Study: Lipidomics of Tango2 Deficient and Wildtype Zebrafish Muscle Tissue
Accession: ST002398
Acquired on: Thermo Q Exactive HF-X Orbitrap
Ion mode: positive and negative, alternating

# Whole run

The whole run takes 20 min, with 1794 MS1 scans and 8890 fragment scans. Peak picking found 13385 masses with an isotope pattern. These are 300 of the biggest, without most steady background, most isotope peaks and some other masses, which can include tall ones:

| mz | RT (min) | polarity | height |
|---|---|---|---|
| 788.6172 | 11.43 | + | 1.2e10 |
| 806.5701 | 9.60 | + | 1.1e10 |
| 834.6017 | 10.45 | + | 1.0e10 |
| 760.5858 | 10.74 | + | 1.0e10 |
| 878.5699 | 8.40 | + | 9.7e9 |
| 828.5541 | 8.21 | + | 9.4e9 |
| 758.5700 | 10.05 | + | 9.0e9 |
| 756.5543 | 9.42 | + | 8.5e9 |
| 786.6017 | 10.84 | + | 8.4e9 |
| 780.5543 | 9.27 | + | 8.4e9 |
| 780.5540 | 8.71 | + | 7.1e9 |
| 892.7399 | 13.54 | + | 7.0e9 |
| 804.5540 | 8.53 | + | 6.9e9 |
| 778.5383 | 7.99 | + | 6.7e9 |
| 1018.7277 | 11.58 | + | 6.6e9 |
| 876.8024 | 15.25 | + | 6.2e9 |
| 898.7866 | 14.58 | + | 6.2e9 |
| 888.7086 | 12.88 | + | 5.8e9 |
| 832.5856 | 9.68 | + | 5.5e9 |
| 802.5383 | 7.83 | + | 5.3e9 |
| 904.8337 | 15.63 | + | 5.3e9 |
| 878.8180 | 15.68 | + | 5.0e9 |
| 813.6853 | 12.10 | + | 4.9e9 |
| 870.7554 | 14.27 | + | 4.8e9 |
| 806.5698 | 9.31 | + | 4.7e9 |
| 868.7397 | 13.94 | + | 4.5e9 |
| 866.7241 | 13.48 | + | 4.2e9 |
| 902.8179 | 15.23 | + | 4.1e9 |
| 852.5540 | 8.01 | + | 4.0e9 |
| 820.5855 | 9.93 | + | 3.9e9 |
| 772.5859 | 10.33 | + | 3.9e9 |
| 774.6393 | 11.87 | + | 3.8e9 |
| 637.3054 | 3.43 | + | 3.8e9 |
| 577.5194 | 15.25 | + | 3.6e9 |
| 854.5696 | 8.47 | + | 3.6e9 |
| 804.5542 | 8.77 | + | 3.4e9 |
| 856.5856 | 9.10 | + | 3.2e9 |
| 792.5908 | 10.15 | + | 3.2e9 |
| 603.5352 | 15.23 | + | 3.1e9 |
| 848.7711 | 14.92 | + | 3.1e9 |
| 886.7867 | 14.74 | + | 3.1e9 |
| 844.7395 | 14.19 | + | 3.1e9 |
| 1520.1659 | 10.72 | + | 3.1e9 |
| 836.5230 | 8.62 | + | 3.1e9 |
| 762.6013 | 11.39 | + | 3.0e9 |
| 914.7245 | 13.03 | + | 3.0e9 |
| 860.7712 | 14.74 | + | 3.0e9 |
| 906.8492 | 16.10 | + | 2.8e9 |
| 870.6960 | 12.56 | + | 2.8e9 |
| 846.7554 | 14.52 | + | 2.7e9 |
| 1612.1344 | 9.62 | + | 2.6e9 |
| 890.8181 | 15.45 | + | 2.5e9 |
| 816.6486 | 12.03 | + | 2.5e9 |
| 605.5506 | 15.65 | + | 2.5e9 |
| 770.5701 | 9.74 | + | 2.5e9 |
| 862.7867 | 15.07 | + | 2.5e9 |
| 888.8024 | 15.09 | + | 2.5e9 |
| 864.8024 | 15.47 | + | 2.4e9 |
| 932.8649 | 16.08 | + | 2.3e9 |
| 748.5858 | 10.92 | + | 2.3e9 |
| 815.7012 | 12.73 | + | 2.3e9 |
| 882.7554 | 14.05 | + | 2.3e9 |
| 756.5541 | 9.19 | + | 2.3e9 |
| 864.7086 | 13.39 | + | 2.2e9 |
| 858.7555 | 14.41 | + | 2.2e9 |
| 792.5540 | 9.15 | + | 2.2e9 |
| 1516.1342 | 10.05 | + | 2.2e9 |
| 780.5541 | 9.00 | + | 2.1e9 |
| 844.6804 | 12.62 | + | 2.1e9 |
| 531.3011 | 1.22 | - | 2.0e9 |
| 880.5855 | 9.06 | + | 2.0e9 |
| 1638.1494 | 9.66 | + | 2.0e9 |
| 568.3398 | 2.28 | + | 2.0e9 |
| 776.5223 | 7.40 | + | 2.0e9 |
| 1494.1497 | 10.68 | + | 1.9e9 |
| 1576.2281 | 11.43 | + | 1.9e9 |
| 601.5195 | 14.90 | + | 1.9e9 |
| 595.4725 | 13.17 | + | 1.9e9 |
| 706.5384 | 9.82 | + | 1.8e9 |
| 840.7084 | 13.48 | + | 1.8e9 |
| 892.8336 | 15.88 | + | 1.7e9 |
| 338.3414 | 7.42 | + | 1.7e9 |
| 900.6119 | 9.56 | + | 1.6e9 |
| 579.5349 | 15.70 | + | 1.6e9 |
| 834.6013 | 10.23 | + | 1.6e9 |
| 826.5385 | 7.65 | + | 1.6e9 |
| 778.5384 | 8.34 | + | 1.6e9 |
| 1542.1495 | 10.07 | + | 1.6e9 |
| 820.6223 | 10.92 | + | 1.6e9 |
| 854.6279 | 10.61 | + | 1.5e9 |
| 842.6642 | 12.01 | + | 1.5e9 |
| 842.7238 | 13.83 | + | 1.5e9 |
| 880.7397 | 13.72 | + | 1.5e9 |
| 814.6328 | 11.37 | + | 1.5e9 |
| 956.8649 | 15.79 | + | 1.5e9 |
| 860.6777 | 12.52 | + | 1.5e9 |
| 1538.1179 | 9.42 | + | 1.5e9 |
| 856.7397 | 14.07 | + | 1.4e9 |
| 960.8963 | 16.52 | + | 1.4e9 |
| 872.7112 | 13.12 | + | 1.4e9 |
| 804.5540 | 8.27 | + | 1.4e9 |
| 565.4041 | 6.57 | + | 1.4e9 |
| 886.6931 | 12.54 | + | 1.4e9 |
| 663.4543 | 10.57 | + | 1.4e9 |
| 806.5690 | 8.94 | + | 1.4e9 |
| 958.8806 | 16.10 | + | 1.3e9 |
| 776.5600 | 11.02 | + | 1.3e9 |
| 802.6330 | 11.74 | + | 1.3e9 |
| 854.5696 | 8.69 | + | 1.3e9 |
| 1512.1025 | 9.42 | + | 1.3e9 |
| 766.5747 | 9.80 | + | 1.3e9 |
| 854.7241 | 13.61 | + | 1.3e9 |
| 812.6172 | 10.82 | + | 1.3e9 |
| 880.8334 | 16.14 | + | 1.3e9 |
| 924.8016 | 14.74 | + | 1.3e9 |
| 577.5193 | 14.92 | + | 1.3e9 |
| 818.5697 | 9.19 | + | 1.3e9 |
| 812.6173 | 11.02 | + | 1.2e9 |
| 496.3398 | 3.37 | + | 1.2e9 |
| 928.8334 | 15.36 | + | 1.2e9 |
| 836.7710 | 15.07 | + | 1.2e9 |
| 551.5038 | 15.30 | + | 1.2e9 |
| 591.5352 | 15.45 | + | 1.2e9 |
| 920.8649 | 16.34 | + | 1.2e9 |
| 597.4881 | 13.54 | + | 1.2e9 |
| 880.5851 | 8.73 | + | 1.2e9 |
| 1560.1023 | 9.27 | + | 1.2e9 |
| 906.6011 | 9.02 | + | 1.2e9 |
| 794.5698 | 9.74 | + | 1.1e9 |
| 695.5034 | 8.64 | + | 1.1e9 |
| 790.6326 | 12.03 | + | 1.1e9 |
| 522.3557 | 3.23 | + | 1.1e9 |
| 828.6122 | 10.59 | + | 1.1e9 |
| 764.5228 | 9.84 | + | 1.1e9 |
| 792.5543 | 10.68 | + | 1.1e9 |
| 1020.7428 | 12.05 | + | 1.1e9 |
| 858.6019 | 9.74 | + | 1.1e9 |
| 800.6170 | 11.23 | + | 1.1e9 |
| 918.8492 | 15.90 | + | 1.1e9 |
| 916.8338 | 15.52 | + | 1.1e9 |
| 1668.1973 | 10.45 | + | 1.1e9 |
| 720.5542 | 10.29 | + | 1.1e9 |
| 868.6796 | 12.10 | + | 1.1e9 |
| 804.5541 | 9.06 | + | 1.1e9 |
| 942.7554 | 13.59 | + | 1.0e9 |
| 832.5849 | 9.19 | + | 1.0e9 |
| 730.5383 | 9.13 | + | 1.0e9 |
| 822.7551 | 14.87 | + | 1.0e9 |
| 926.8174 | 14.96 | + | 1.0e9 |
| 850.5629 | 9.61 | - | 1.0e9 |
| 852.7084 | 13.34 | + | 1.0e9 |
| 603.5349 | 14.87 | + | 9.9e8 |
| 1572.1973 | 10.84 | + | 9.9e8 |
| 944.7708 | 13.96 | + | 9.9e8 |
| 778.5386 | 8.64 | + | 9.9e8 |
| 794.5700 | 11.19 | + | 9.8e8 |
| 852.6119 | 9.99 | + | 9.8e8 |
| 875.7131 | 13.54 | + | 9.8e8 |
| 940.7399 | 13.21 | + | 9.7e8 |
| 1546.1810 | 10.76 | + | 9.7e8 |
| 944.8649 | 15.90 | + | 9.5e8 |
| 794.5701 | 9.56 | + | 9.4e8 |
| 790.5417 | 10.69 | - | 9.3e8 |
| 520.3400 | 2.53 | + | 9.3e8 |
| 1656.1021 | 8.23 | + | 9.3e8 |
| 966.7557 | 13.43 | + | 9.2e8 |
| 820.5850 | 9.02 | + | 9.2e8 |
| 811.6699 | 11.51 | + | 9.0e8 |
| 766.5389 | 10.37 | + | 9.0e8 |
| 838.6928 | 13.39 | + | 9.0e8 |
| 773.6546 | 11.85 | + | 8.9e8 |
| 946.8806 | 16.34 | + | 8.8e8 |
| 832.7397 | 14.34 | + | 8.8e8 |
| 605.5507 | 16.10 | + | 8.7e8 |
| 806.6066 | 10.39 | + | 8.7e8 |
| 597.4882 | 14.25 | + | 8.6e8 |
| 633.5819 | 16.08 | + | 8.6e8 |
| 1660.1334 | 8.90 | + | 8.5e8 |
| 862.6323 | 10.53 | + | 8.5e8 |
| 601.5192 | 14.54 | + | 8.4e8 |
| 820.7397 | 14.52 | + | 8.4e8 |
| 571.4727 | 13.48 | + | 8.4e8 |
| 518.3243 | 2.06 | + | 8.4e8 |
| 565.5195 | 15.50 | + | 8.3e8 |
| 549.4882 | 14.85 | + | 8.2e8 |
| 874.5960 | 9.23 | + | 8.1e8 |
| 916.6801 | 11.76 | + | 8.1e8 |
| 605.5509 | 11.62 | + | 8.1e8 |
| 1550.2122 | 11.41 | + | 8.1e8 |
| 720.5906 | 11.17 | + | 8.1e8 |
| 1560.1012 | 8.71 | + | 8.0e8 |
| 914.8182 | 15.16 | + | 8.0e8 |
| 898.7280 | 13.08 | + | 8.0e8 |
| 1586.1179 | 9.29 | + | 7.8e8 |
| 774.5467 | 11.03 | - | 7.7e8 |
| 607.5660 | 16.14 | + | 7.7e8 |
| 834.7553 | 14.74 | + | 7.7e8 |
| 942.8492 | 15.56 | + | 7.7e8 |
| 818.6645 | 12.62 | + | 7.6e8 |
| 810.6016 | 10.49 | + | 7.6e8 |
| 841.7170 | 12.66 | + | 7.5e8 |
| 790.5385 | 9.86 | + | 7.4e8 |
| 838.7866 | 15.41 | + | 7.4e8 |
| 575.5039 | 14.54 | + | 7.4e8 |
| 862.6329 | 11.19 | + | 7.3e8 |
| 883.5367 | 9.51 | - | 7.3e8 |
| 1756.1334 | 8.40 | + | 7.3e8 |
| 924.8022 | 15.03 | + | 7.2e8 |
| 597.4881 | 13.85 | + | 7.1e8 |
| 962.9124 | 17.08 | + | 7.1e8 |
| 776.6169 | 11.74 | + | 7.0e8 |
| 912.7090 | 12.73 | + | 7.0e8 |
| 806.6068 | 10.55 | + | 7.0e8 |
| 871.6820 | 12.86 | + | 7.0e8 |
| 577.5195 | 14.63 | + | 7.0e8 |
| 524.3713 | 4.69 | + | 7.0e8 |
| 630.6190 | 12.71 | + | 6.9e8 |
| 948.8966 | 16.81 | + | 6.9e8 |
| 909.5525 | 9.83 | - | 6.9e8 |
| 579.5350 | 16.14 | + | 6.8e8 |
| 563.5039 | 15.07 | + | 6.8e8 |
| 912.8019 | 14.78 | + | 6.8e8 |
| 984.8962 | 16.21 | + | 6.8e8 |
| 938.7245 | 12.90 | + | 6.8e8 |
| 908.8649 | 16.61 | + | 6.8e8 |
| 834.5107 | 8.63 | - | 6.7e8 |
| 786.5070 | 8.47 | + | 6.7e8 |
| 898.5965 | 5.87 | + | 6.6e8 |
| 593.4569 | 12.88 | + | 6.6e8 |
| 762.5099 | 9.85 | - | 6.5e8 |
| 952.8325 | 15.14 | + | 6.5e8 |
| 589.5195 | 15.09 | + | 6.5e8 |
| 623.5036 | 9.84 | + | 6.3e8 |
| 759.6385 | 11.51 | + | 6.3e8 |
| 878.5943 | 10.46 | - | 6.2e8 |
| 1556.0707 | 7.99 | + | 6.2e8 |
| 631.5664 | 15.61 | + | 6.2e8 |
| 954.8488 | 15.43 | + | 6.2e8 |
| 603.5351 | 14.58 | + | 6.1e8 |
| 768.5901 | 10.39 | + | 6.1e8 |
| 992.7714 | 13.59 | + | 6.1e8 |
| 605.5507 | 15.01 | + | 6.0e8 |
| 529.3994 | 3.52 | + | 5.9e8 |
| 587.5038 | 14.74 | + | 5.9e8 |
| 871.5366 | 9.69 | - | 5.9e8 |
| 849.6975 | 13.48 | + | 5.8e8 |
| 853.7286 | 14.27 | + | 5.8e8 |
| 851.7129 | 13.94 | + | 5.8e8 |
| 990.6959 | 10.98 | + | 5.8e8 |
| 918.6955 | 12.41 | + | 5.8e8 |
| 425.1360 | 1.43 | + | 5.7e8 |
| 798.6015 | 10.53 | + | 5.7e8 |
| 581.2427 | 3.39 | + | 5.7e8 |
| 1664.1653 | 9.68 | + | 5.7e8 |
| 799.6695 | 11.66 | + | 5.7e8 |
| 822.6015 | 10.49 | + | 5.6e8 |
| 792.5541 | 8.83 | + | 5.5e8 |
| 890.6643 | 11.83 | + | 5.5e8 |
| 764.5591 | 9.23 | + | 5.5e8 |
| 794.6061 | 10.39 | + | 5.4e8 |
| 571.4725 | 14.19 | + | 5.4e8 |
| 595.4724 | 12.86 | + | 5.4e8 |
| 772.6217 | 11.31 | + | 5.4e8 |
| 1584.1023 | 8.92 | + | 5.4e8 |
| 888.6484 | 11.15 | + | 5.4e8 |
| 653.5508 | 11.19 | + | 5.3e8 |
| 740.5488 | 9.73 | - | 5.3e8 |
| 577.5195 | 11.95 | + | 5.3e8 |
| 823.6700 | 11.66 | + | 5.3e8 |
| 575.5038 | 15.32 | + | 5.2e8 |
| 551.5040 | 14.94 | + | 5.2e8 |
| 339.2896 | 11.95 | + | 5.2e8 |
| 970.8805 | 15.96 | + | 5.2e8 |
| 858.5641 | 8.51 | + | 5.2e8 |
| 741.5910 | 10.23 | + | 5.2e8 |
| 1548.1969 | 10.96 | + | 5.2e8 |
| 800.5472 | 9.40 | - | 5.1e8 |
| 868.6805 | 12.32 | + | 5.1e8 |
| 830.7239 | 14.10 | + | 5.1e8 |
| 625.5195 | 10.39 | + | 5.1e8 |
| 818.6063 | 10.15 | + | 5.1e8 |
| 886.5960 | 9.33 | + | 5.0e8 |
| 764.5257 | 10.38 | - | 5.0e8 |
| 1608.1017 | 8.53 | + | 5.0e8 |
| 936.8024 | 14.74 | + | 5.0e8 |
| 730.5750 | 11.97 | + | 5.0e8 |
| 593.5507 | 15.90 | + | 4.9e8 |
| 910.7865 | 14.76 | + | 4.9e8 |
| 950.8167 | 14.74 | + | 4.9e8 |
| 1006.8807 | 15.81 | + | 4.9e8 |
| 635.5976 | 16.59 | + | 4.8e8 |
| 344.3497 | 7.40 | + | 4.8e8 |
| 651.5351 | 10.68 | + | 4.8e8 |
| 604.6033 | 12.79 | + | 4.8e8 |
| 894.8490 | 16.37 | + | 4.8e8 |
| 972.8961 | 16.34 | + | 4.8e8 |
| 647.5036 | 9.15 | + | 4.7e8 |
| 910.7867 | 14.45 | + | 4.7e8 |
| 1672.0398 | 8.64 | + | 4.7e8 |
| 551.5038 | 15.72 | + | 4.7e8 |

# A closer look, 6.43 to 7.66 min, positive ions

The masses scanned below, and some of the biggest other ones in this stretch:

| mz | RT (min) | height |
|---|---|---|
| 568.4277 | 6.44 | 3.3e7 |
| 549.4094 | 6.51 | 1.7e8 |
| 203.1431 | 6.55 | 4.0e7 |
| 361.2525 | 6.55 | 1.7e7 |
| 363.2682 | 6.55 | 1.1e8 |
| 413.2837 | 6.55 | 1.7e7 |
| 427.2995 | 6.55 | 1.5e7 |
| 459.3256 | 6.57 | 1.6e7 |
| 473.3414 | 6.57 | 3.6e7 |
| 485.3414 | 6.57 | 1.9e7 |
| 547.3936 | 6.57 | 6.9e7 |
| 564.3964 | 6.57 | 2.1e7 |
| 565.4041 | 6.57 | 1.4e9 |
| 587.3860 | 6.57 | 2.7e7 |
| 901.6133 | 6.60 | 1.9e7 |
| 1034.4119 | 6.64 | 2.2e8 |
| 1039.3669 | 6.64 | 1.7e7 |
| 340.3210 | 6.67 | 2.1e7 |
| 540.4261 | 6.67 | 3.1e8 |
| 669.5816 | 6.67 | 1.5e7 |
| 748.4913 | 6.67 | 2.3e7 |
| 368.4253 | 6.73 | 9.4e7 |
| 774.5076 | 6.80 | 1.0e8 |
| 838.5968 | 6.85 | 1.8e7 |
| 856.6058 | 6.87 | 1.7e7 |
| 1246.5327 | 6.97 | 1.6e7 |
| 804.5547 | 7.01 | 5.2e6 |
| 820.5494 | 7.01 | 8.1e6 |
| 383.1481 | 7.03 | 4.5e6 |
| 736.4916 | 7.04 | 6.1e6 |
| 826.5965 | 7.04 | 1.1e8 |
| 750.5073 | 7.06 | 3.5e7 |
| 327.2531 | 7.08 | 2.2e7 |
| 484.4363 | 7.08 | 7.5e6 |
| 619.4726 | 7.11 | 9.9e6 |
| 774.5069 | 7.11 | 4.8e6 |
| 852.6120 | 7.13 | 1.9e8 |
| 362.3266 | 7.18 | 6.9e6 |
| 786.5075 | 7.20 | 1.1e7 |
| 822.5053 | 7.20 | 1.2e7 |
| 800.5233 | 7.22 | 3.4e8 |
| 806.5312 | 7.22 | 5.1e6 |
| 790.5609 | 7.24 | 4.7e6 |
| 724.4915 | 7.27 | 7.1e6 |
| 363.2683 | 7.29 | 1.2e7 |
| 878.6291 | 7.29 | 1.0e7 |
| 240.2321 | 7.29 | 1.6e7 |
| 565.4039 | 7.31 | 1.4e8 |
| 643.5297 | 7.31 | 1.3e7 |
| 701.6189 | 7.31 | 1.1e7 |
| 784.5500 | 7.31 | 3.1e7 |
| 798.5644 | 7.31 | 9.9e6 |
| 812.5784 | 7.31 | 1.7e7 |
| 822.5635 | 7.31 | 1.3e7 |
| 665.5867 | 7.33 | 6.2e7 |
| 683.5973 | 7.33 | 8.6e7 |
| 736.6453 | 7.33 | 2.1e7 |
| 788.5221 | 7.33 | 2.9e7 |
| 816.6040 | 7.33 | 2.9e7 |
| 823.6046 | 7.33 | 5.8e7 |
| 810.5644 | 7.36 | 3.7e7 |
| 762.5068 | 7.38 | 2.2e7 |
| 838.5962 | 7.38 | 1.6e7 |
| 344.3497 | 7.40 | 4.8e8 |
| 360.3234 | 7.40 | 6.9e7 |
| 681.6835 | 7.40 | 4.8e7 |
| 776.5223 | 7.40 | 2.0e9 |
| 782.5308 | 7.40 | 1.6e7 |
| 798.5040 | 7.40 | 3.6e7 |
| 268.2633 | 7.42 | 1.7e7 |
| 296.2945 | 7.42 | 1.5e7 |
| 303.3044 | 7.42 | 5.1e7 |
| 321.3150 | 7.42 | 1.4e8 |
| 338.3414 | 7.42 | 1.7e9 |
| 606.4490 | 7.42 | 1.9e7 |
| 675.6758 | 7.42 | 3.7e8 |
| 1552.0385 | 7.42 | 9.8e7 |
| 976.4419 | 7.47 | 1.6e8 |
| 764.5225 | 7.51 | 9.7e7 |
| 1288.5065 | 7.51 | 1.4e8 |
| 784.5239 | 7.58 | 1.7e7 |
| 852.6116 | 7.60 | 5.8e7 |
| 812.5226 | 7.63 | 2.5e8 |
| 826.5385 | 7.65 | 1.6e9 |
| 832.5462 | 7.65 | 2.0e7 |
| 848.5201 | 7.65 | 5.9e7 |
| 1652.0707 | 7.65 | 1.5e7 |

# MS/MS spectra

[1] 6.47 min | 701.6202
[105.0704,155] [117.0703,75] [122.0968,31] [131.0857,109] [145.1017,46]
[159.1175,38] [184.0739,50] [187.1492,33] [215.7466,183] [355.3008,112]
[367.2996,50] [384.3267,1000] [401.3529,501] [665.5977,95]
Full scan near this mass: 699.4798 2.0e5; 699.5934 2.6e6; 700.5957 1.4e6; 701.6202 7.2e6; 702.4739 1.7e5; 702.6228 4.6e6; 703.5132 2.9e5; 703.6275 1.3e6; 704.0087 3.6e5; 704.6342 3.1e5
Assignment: Tentative composition C44H81N2O4+. Confidence 0.67.
Ranked candidates for C44H80N2O4 [M+H]+:
- CCCCCCC(O)CCCCCCCCCCC(=O)NCc1cccc(CNC(=O)CCCCCCCCCCC(O)CCCCCC)c1: 43%
- something else: 57%
Annotated peaks:
- 401.3529: C26H45N2O+
- 384.3267: C26H42NO+
- 355.3008: C25H39O+
- 145.1017: C11H13+
- 131.0857: C10H11+
- 117.0703: C9H9+
- 105.0704: C8H9+

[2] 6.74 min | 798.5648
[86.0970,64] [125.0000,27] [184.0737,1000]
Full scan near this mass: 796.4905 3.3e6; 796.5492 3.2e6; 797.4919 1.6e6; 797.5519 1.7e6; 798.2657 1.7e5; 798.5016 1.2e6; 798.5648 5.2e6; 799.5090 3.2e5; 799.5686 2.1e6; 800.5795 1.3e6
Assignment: Lipid PC 36:4;O (C44H80NO9P, [M+H]+); chains and positions are not fixed. Confidence 0.98.
Annotated peaks:
- 184.0737: C5H15NO4P+
- 86.0970: C5H12N+

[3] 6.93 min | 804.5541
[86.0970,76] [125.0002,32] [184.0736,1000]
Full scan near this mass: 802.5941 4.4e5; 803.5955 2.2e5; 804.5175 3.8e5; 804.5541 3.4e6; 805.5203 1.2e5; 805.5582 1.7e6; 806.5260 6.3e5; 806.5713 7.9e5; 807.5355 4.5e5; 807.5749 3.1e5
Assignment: Fragments are those of a phosphatidylcholine. Mass fits PC 38:7, C46H78NO8P, as [M+H]+.
Annotated peaks:
- 184.0736: C5H15NO4P+
- 86.0970: C5H12N+

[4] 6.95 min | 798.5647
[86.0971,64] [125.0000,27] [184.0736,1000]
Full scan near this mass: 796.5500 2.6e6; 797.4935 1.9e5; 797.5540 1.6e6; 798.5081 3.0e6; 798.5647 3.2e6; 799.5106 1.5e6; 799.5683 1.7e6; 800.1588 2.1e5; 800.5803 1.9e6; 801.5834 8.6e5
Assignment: Lipid PC 36:4;O (C44H80NO9P, [M+H]+); chains and positions are not fixed. Confidence 0.98.
Annotated peaks:
- 184.0736: C5H15NO4P+
- 86.0971: C5H12N+

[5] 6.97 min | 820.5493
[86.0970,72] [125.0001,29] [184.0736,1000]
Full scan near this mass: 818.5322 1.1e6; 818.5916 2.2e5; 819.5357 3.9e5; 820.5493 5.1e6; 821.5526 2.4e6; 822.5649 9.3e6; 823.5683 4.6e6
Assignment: Probably PC 38:7;O, C46H78NO9P, as [M+H]+. Confidence 0.89.
Annotated peaks:
- 184.0736: C5H15NO4P+
- 86.0970: C5H12N+

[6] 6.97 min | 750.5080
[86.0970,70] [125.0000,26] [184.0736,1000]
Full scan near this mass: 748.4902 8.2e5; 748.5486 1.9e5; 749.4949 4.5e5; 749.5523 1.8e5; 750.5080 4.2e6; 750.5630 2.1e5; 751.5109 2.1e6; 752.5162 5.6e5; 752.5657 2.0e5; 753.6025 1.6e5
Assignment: Ion C42H73NO8P+, likely [M+H]+ of C42H72NO8P; structure open. Confidence 0.94. Likely class: Glycerophospholipids.
Annotated peaks:
- 184.0736: C5H15NO4P+
- 86.0970: C5H12N+

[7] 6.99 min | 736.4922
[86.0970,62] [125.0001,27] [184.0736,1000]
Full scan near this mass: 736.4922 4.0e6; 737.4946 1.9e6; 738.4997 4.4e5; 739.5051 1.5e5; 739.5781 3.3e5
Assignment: Tentative composition C41H71NO8P+. Confidence 0.82.
Annotated peaks:
- 184.0736: C5H15NO4P+
- 86.0970: C5H12N+

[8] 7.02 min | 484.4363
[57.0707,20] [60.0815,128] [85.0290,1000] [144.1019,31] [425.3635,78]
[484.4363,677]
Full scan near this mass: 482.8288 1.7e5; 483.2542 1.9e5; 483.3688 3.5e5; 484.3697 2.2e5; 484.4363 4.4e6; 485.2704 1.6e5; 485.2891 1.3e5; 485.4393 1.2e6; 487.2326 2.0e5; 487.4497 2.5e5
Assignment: Level 3: CAR 22:0 | C29H57NO4 | [M+H]+.
Annotated peaks:
- 484.4363: C29H58NO4+ (precursor)
- 425.3635: C26H49O4+
- 85.0290: C4H5O2+
- 60.0815: C3H10N+

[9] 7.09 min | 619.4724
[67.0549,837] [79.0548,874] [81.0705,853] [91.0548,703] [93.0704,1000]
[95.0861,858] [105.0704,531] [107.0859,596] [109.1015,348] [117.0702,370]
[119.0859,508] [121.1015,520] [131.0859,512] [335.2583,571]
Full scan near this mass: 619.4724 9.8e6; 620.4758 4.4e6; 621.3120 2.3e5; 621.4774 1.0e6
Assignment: Tentative composition C41H63O4+.
Annotated peaks:
- 335.2583: C21H35O3+
- 131.0859: C10H11+
- 121.1015: C9H13+
- 119.0859: C9H11+
- 117.0702: C9H9+
- 109.1015: C8H13+
- 107.0859: C8H11+
- 105.0704: C8H9+
- 95.0861: C7H11+
- 93.0704: C7H9+
- 91.0548: C7H7+
- 81.0705: C6H9+
- 79.0548: C6H7+
- 67.0549: C5H7+

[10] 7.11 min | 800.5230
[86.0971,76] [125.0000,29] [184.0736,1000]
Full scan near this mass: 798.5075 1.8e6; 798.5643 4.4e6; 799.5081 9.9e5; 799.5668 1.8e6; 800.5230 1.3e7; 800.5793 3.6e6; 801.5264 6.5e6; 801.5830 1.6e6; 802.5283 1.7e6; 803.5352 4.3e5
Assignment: Ion C46H75NO8P+, likely [M+H]+ of C46H74NO8P; structure open. Confidence 0.96.
Annotated peaks:
- 184.0736: C5H15NO4P+
- 86.0971: C5H12N+

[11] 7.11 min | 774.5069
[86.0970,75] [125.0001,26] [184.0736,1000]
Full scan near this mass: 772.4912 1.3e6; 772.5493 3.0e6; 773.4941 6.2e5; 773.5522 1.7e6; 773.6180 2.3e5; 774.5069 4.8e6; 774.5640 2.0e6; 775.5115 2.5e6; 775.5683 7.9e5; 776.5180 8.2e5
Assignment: Level 3: PC 36:8 | C44H72NO8P | [M+H]+.
Annotated peaks:
- 184.0736: C5H15NO4P+
- 86.0970: C5H12N+

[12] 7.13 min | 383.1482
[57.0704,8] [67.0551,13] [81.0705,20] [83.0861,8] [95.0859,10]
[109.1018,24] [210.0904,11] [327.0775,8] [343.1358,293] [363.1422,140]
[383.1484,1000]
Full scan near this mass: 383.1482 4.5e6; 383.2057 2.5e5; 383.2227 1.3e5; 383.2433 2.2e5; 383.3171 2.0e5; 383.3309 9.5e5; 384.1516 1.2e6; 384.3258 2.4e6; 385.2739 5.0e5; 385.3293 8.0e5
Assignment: Neutral losses: HF to 363.1422. Small ions: 109.1018 C8H13+, 81.0705 C6H9+.

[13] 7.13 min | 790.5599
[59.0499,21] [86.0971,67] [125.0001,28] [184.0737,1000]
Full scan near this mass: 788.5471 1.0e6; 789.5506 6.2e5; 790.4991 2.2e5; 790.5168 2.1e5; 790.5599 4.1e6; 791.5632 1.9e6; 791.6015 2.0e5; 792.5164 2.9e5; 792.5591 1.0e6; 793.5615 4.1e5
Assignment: Ion C42H81NO10P+, likely [M+H]+ of C42H80NO10P; structure open. Confidence 0.94.
Annotated peaks:
- 184.0737: C5H15NO4P+
- 86.0971: C5H12N+

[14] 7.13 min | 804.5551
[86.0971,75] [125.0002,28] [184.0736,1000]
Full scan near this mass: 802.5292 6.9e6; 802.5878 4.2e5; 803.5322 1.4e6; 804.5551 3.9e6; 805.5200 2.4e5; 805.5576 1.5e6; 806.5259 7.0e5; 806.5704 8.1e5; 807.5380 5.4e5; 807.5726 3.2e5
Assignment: Level 3: PC 38:7 | C46H78NO8P | [M+H]+.
Annotated peaks:
- 184.0736: C5H15NO4P+
- 86.0971: C5H12N+

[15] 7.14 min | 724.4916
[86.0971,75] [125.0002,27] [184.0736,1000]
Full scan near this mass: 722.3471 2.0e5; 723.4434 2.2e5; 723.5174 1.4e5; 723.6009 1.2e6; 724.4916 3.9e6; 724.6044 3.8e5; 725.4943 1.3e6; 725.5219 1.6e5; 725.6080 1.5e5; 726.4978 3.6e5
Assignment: Ion C40H71NO8P+, likely [M+H]+ of C40H70NO8P; structure open. Confidence 0.98. Likely class: Glycerophospholipids.
Annotated peaks:
- 184.0736: C5H15NO4P+
- 86.0971: C5H12N+

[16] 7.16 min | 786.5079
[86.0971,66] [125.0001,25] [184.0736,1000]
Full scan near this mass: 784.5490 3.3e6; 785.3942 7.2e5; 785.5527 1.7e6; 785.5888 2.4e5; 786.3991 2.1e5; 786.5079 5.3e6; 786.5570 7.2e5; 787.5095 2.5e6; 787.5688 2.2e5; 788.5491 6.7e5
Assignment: Tentative composition C45H73NO8P+.
Annotated peaks:
- 184.0736: C5H15NO4P+
- 86.0971: C5H12N+

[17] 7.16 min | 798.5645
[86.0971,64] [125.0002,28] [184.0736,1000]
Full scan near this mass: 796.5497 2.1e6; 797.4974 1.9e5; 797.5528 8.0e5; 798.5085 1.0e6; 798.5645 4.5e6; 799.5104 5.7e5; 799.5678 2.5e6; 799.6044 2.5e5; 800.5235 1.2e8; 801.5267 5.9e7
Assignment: Lipid PC 36:4;O (C44H80NO9P, [M+H]+); chains and positions are not fixed. Confidence 0.98.
Annotated peaks:
- 184.0736: C5H15NO4P+
- 86.0971: C5H12N+

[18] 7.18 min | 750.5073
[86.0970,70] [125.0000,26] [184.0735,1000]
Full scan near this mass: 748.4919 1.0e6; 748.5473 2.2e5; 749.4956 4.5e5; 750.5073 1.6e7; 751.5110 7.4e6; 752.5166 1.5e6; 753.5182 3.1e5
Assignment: Ion C42H73NO8P+, likely [M+H]+ of C42H72NO8P; structure open. Confidence 0.94.
Annotated peaks:
- 184.0735: C5H15NO4P+
- 86.0970: C5H12N+

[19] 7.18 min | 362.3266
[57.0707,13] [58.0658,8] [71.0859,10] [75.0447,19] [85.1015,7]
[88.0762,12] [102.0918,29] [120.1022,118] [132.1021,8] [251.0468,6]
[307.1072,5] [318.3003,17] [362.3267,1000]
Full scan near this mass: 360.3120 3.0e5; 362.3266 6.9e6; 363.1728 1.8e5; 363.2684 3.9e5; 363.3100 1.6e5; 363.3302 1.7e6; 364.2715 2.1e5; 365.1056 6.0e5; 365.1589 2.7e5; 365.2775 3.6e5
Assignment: Composition C20H44NO4+; not identified further. Confidence 1.00.
Annotated peaks:
- 362.3267: C20H44NO4+ (precursor)
- 132.1021: C6H14NO2+
- 120.1022: C5H14NO2+
- 102.0918: C5H12NO+
- 88.0762: C4H10NO+
- 85.1015: C6H13+
- 75.0447: C3H7O2+
- 71.0859: C5H11+
- 58.0658: C3H8N+
- 57.0707: C4H9+

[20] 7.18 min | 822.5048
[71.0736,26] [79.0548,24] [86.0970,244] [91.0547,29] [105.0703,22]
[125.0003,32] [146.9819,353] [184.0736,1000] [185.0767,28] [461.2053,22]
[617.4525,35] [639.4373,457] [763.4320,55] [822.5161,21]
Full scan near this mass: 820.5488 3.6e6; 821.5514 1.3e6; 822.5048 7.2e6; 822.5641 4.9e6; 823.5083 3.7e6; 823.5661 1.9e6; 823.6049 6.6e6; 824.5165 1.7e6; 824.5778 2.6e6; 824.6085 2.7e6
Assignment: Appears at about the same time as scan 10, and together they fit one molecule, C46H74NO8P, as [M+H]+ there and [M+Na]+ here. The ion is then C46H74NNaO8P+.
Annotated peaks:
- 822.5161: C46H74NNaO8P+ (precursor)
- 763.4320: C43H65NaO8P+
- 146.9819: C2H5NaO4P+
- 86.0970: C5H12N+

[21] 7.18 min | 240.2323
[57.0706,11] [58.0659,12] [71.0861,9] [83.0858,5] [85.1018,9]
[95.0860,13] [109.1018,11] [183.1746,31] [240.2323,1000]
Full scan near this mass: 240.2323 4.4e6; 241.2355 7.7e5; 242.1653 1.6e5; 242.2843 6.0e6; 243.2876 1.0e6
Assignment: Composition C15H30NO+; not identified further. Confidence 1.00.
Annotated peaks:
- 240.2323: C15H30NO+ (precursor)
- 183.1746: C12H23O+
- 109.1018: C8H13+
- 95.0860: C7H11+
- 85.1018: C6H13+
- 83.0858: C6H11+
- 71.0861: C5H11+
- 58.0659: C3H8N+
- 57.0706: C4H9+

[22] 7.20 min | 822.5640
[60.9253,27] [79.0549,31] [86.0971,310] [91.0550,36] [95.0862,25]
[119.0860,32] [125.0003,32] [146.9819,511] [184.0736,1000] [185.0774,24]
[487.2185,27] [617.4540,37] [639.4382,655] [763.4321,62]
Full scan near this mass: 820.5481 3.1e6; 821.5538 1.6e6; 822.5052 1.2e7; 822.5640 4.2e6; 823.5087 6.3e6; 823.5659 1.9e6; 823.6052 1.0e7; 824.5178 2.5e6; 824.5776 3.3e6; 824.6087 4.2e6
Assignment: Tentatively the lipid PC 38:6;O (C46H80NO9P, [M+H]+). This spectrum alone may not be enough to confirm it. Confidence 0.59. The spectrum may be mixed.
Annotated peaks:
- 184.0736: C5H15NO4P+
- 86.0971: C5H12N+

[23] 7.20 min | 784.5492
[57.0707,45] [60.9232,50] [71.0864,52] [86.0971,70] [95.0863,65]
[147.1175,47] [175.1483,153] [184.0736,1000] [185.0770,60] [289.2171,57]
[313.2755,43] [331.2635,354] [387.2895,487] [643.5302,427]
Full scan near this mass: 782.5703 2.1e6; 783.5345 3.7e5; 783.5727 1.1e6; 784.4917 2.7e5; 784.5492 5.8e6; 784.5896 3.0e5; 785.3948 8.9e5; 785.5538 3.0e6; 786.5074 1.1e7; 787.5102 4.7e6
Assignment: Tentative composition C43H79NO9P+. Confidence 0.78.
Annotated peaks:
- 643.5302: C41H71O5+
- 331.2635: C22H35O2+
- 313.2755: C19H37O3+
- 289.2171: C19H29O2+
- 184.0736: C5H15NO4P+
- 175.1483: C13H19+
- 147.1175: C11H15+
- 95.0863: C7H11+
- 86.0971: C5H12N+
- 71.0864: C5H11+
- 57.0707: C4H9+

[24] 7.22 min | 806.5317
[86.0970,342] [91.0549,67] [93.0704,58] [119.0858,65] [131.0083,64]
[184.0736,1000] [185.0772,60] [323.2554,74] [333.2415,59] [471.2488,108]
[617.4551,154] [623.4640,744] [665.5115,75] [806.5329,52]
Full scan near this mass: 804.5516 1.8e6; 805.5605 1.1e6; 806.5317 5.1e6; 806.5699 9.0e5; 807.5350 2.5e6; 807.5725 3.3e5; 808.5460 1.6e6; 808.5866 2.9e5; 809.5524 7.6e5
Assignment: Tentative composition C43H78NNaO9P+. Confidence 0.51.
Annotated peaks:
- 806.5329: C43H78NNaO9P+ (precursor)
- 623.4640: C40H64O3P+
- 333.2415: C19H34NaO3+
- 119.0858: C9H11+
- 93.0704: C7H9+
- 91.0549: C7H7+
- 86.0970: C5H12N+

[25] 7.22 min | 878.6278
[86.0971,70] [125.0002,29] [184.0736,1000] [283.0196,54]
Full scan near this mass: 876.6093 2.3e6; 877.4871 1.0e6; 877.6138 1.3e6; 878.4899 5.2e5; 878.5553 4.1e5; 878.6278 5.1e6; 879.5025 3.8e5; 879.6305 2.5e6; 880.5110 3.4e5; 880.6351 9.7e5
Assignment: Lipid PC 42:6;O (C50H88NO9P, [M+H]+); chains and positions are not fixed. Confidence 0.97.
Annotated peaks:
- 184.0736: C5H15NO4P+
- 86.0971: C5H12N+

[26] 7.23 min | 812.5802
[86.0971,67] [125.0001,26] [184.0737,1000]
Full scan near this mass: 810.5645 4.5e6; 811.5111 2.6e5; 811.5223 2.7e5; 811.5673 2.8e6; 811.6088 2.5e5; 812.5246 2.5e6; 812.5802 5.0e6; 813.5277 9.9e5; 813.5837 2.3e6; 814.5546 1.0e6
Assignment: Tentative composition C45H83NO9P+.
Annotated peaks:
- 184.0737: C5H15NO4P+
- 86.0971: C5H12N+

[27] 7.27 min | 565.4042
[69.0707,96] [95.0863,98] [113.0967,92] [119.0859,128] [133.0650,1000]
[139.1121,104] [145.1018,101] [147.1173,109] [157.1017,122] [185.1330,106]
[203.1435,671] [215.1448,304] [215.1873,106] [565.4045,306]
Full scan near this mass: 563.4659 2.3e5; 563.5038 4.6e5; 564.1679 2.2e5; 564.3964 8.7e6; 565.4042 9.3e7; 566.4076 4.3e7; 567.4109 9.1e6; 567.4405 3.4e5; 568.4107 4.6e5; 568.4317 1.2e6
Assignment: C40H52O2, seen as [M+H]+. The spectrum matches Canthaxanthin (Euglenanone), CC(C=CC=C(C)C=CC1=C(C)C(=O)CCC1(C)C)=CC=CC=C(C)C=CC=C(C)C=CC1=C(C)C(=O)CCC1(C)C (MSI level 2).
Annotated peaks:
- 565.4045: C40H53O2+ (precursor)
- 215.1448: C15H19O+
- 203.1435: C14H19O+ from *C=C(C)C=CC1=C(C)C(=O)CCC1(C)C
- 185.1330: C14H17+
- 157.1017: C12H13+
- 147.1173: C11H15+
- 145.1018: C11H13+
- 139.1121: C9H15O+ from *C1=C(C)C(=O)CCC1(C)C
- 133.0650: C9H9O+
- 119.0859: C9H11+
- 113.0967: C7H13O+
- 95.0863: C7H11+
- 69.0707: C5H9+

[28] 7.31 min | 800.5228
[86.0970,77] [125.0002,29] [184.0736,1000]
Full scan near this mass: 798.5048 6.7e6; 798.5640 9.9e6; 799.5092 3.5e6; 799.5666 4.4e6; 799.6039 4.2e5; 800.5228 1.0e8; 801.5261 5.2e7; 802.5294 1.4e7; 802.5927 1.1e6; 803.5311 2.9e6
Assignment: Ion C46H75NO8P+, likely [M+H]+ of C46H74NO8P; structure open. Confidence 0.96.
Annotated peaks:
- 184.0736: C5H15NO4P+
- 86.0970: C5H12N+

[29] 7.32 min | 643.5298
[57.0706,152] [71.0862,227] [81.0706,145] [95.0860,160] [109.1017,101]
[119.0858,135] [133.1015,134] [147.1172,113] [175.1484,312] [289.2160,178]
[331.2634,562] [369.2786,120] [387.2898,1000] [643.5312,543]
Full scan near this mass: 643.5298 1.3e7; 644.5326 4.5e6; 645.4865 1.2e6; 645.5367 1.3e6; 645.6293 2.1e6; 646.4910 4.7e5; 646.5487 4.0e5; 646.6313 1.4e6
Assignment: Comes out with scan 23, which has this ion among its fragments, so it may be a piece formed before the scan. Without that clue: Tentative composition C41H71O5+. Confidence 0.55.
Annotated peaks:
- 643.5312: C41H71O5+ (precursor)
- 387.2898: C25H39O3+
- 331.2634: C22H35O2+
- 175.1484: C13H19+
- 147.1172: C11H15+
- 133.1015: C10H13+
- 119.0858: C9H11+
- 109.1017: C8H13+
- 95.0860: C7H11+
- 81.0706: C6H9+
- 71.0862: C5H11+
- 57.0706: C4H9+

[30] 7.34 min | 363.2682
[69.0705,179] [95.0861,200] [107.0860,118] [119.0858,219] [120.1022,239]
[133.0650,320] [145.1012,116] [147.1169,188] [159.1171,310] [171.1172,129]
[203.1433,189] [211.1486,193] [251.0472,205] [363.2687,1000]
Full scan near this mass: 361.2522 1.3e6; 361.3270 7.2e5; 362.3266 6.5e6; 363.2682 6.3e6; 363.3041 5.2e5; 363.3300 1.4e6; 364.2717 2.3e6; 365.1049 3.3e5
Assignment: Ion C26H35O+, likely [M+H]+ of C26H34O; structure open. Confidence 0.80.
Ranked candidates:
- C=CC(C)=CC=CC=C(C)C=CC=C(C)C=CC1=C(C)C(=O)CCC1(C)C as [M+H]+ (in silico): 17%
- C=CC(C)=CC=CC=C(C)C=CC=C(C)C=CC12OC1(C)CC(O)CC2(C)C as [M+H-H2O]+: 4%
- something else: 79%
Annotated peaks:
- 363.2687: C26H35O+ (precursor)
- 211.1486: C16H19+
- 203.1433: C14H19O+
- 171.1172: C13H15+
- 159.1171: C12H15+
- 147.1169: C11H15+
- 145.1012: C11H13+
- 133.0650: C9H9O+
- 119.0858: C9H11+
- 107.0860: C8H11+
- 95.0861: C7H11+
- 69.0705: C5H9+

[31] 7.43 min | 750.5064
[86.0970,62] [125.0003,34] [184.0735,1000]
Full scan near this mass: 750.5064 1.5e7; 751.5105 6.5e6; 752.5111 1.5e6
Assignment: phosphatidylcholine; PC 34:6; C42H72NO8P; [M+H]+.
Annotated peaks:
- 184.0735: C5H15NO4P+
- 86.0970: C5H12N+

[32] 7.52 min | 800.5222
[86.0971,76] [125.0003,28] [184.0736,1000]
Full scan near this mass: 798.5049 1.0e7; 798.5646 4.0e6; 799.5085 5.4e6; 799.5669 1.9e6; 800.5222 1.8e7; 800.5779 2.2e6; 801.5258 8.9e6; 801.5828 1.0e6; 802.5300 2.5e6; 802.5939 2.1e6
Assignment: [M+H]+ of PC 38:9, C46H74NO8P (rule-based lipid annotation).
Annotated peaks:
- 184.0736: C5H15NO4P+
- 86.0971: C5H12N+

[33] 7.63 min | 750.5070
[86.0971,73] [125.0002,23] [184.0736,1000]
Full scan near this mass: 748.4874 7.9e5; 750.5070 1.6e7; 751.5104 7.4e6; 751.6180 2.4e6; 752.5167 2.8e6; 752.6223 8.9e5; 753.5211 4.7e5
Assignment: Ion C42H73NO8P+, likely [M+H]+ of C42H72NO8P; structure open. Confidence 0.94.
Annotated peaks:
- 184.0736: C5H15NO4P+
- 86.0971: C5H12N+

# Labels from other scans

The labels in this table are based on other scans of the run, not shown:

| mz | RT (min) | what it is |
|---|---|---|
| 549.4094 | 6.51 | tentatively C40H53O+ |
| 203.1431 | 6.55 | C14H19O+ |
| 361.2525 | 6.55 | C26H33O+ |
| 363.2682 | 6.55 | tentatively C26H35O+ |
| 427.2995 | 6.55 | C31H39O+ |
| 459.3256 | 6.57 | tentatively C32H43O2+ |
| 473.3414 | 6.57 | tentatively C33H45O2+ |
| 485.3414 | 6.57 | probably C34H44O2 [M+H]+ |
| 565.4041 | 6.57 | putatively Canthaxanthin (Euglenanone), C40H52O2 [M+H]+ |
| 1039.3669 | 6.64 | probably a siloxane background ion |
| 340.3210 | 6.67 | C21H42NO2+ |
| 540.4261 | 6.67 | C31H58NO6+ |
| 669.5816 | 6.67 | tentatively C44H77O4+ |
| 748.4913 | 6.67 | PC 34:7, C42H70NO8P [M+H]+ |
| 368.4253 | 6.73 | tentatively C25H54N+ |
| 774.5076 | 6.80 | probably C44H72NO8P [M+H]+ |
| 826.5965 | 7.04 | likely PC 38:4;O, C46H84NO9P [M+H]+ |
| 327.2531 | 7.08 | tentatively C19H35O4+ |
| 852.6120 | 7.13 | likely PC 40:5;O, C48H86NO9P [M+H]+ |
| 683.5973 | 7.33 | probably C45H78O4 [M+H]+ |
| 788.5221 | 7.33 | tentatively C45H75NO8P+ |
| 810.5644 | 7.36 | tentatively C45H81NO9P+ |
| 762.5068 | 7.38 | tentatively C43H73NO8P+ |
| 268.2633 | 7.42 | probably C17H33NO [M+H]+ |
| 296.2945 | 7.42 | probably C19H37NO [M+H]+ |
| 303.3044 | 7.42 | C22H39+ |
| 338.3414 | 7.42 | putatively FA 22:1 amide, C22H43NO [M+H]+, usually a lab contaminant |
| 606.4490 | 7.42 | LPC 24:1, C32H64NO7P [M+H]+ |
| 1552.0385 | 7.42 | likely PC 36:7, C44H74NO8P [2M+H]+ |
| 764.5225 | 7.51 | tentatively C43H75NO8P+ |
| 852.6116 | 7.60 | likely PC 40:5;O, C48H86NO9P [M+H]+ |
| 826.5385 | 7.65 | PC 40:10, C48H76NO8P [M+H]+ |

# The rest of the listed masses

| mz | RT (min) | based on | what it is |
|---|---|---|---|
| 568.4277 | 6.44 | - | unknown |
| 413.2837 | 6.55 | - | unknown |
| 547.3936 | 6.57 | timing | probably [M+H-H2O]+ of the molecule that gives 565.4041 (putatively Canthaxanthin (Euglenanone)) |
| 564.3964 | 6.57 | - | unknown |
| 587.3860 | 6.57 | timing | probably [M+Na]+ of the molecule that gives 565.4041 (putatively Canthaxanthin (Euglenanone)) |
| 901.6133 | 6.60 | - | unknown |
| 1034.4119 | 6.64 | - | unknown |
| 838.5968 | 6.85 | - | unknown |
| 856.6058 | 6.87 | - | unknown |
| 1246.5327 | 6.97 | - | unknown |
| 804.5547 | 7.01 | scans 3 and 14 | PC 38:7, C46H78NO8P [M+H]+ |
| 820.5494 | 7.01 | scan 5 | likely PC 38:7;O, C46H78NO9P [M+H]+ |
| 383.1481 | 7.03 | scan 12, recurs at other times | unknown (perhaps background, or a peak's tail) |
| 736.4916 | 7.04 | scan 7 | tentatively C41H71NO8P+ |
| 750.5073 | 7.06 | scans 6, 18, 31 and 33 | PC 34:6, C42H72NO8P [M+H]+ |
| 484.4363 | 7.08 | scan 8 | CAR 22:0, C29H57NO4 [M+H]+ |
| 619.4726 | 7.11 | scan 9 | tentatively C41H63O4+ |
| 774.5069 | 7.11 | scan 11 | PC 36:8, C44H72NO8P [M+H]+ |
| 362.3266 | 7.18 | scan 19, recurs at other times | C20H44NO4+ (perhaps background, or a peak's tail) |
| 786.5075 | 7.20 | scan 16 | tentatively C45H73NO8P+ |
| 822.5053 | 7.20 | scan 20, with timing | probably [M+Na]+ of the molecule that gives 800.5233 (PC 38:9) |
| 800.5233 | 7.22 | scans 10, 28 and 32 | PC 38:9, C46H74NO8P [M+H]+ |
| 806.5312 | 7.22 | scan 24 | tentatively C43H78NNaO9P+ |
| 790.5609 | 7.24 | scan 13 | probably C42H80NO10P [M+H]+ |
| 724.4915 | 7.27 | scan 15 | probably C40H70NO8P [M+H]+ |
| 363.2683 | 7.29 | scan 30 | probably C26H34O [M+H]+ |
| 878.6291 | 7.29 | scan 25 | PC 42:6;O, C50H88NO9P [M+H]+ |
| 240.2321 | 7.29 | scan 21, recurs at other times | C15H30NO+ (perhaps background, or a peak's tail) |
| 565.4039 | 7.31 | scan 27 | putatively Canthaxanthin (Euglenanone), C40H52O2 [M+H]+ |
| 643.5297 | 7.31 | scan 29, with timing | C41H71O5+, probably an in-source fragment of the molecule that gives 784.5500 (tentatively C43H79NO9P+) |
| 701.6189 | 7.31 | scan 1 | tentatively C44H81N2O4+ |
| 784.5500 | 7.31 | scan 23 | tentatively C43H79NO9P+ |
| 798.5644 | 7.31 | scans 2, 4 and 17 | PC 36:4;O, C44H80NO9P [M+H]+ |
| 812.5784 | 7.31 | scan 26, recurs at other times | tentatively C45H83NO9P+ (perhaps background, or a peak's tail) |
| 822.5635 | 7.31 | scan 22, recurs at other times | tentatively PC 38:6;O, C46H80NO9P [M+H]+ (the spectrum may be mixed) (perhaps background, or a peak's tail) |
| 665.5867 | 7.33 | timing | probably [M+H-H2O]+ of the molecule that gives 683.5973 (C45H78O4) |
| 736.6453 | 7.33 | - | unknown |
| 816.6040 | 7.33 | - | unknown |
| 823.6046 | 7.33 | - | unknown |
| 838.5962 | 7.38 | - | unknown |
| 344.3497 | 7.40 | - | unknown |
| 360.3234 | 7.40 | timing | probably [M+Na]+ of the molecule that gives 338.3414 (putatively FA 22:1 amide), usually a lab contaminant |
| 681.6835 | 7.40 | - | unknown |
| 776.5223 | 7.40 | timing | probably [M+H]+ of the molecule that gives 1552.0385 (likely PC 36:7) |
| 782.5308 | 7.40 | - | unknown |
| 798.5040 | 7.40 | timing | probably [M+Na]+ of the molecule that gives 1552.0385 (likely PC 36:7) |
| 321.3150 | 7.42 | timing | probably [M+H-NH3]+ of the molecule that gives 338.3414 (putatively FA 22:1 amide), usually a lab contaminant |
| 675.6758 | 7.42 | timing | probably [2M+H]+ of the molecule that gives 338.3414 (putatively FA 22:1 amide), usually a lab contaminant |
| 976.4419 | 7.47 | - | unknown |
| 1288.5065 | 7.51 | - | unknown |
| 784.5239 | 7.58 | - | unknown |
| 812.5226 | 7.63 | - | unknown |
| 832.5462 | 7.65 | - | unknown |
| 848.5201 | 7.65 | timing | probably [M+Na]+ of the molecule that gives 826.5385 (PC 40:10) |
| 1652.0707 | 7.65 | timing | probably [2M+H]+ of the molecule that gives 826.5385 (PC 40:10) |

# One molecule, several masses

- At 6.57 min, 3 masses probably come from one molecule, putatively Canthaxanthin (Euglenanone) (C40H52O2): 565.4041 [M+H]+, 587.3860 [M+Na]+ and 547.3936 [M+H-H2O]+.
- At 7.22 min, 2 masses probably come from one molecule, PC 38:9 (C46H74NO8P): 800.5233 [M+H]+ and 822.5053 [M+Na]+.
- At 7.33 min, 2 masses probably come from one molecule, C45H78O4: 683.5973 [M+H]+ and 665.5867 [M+H-H2O]+.
- At 7.42 min, 4 masses probably come from one molecule, putatively FA 22:1 amide (C22H43NO), usually a lab contaminant: 338.3414 [M+H]+, 360.3234 [M+Na]+, 675.6758 [2M+H]+ and 321.3150 [M+H-NH3]+.
- At 7.42 min, 3 masses probably come from one molecule, likely PC 36:7 (C44H74NO8P): 1552.0385 [2M+H]+, 776.5223 [M+H]+ and 798.5040 [M+Na]+.
- At 7.65 min, 3 masses probably come from one molecule, PC 40:10 (C48H76NO8P): 826.5385 [M+H]+, 848.5201 [M+Na]+ and 1652.0707 [2M+H]+.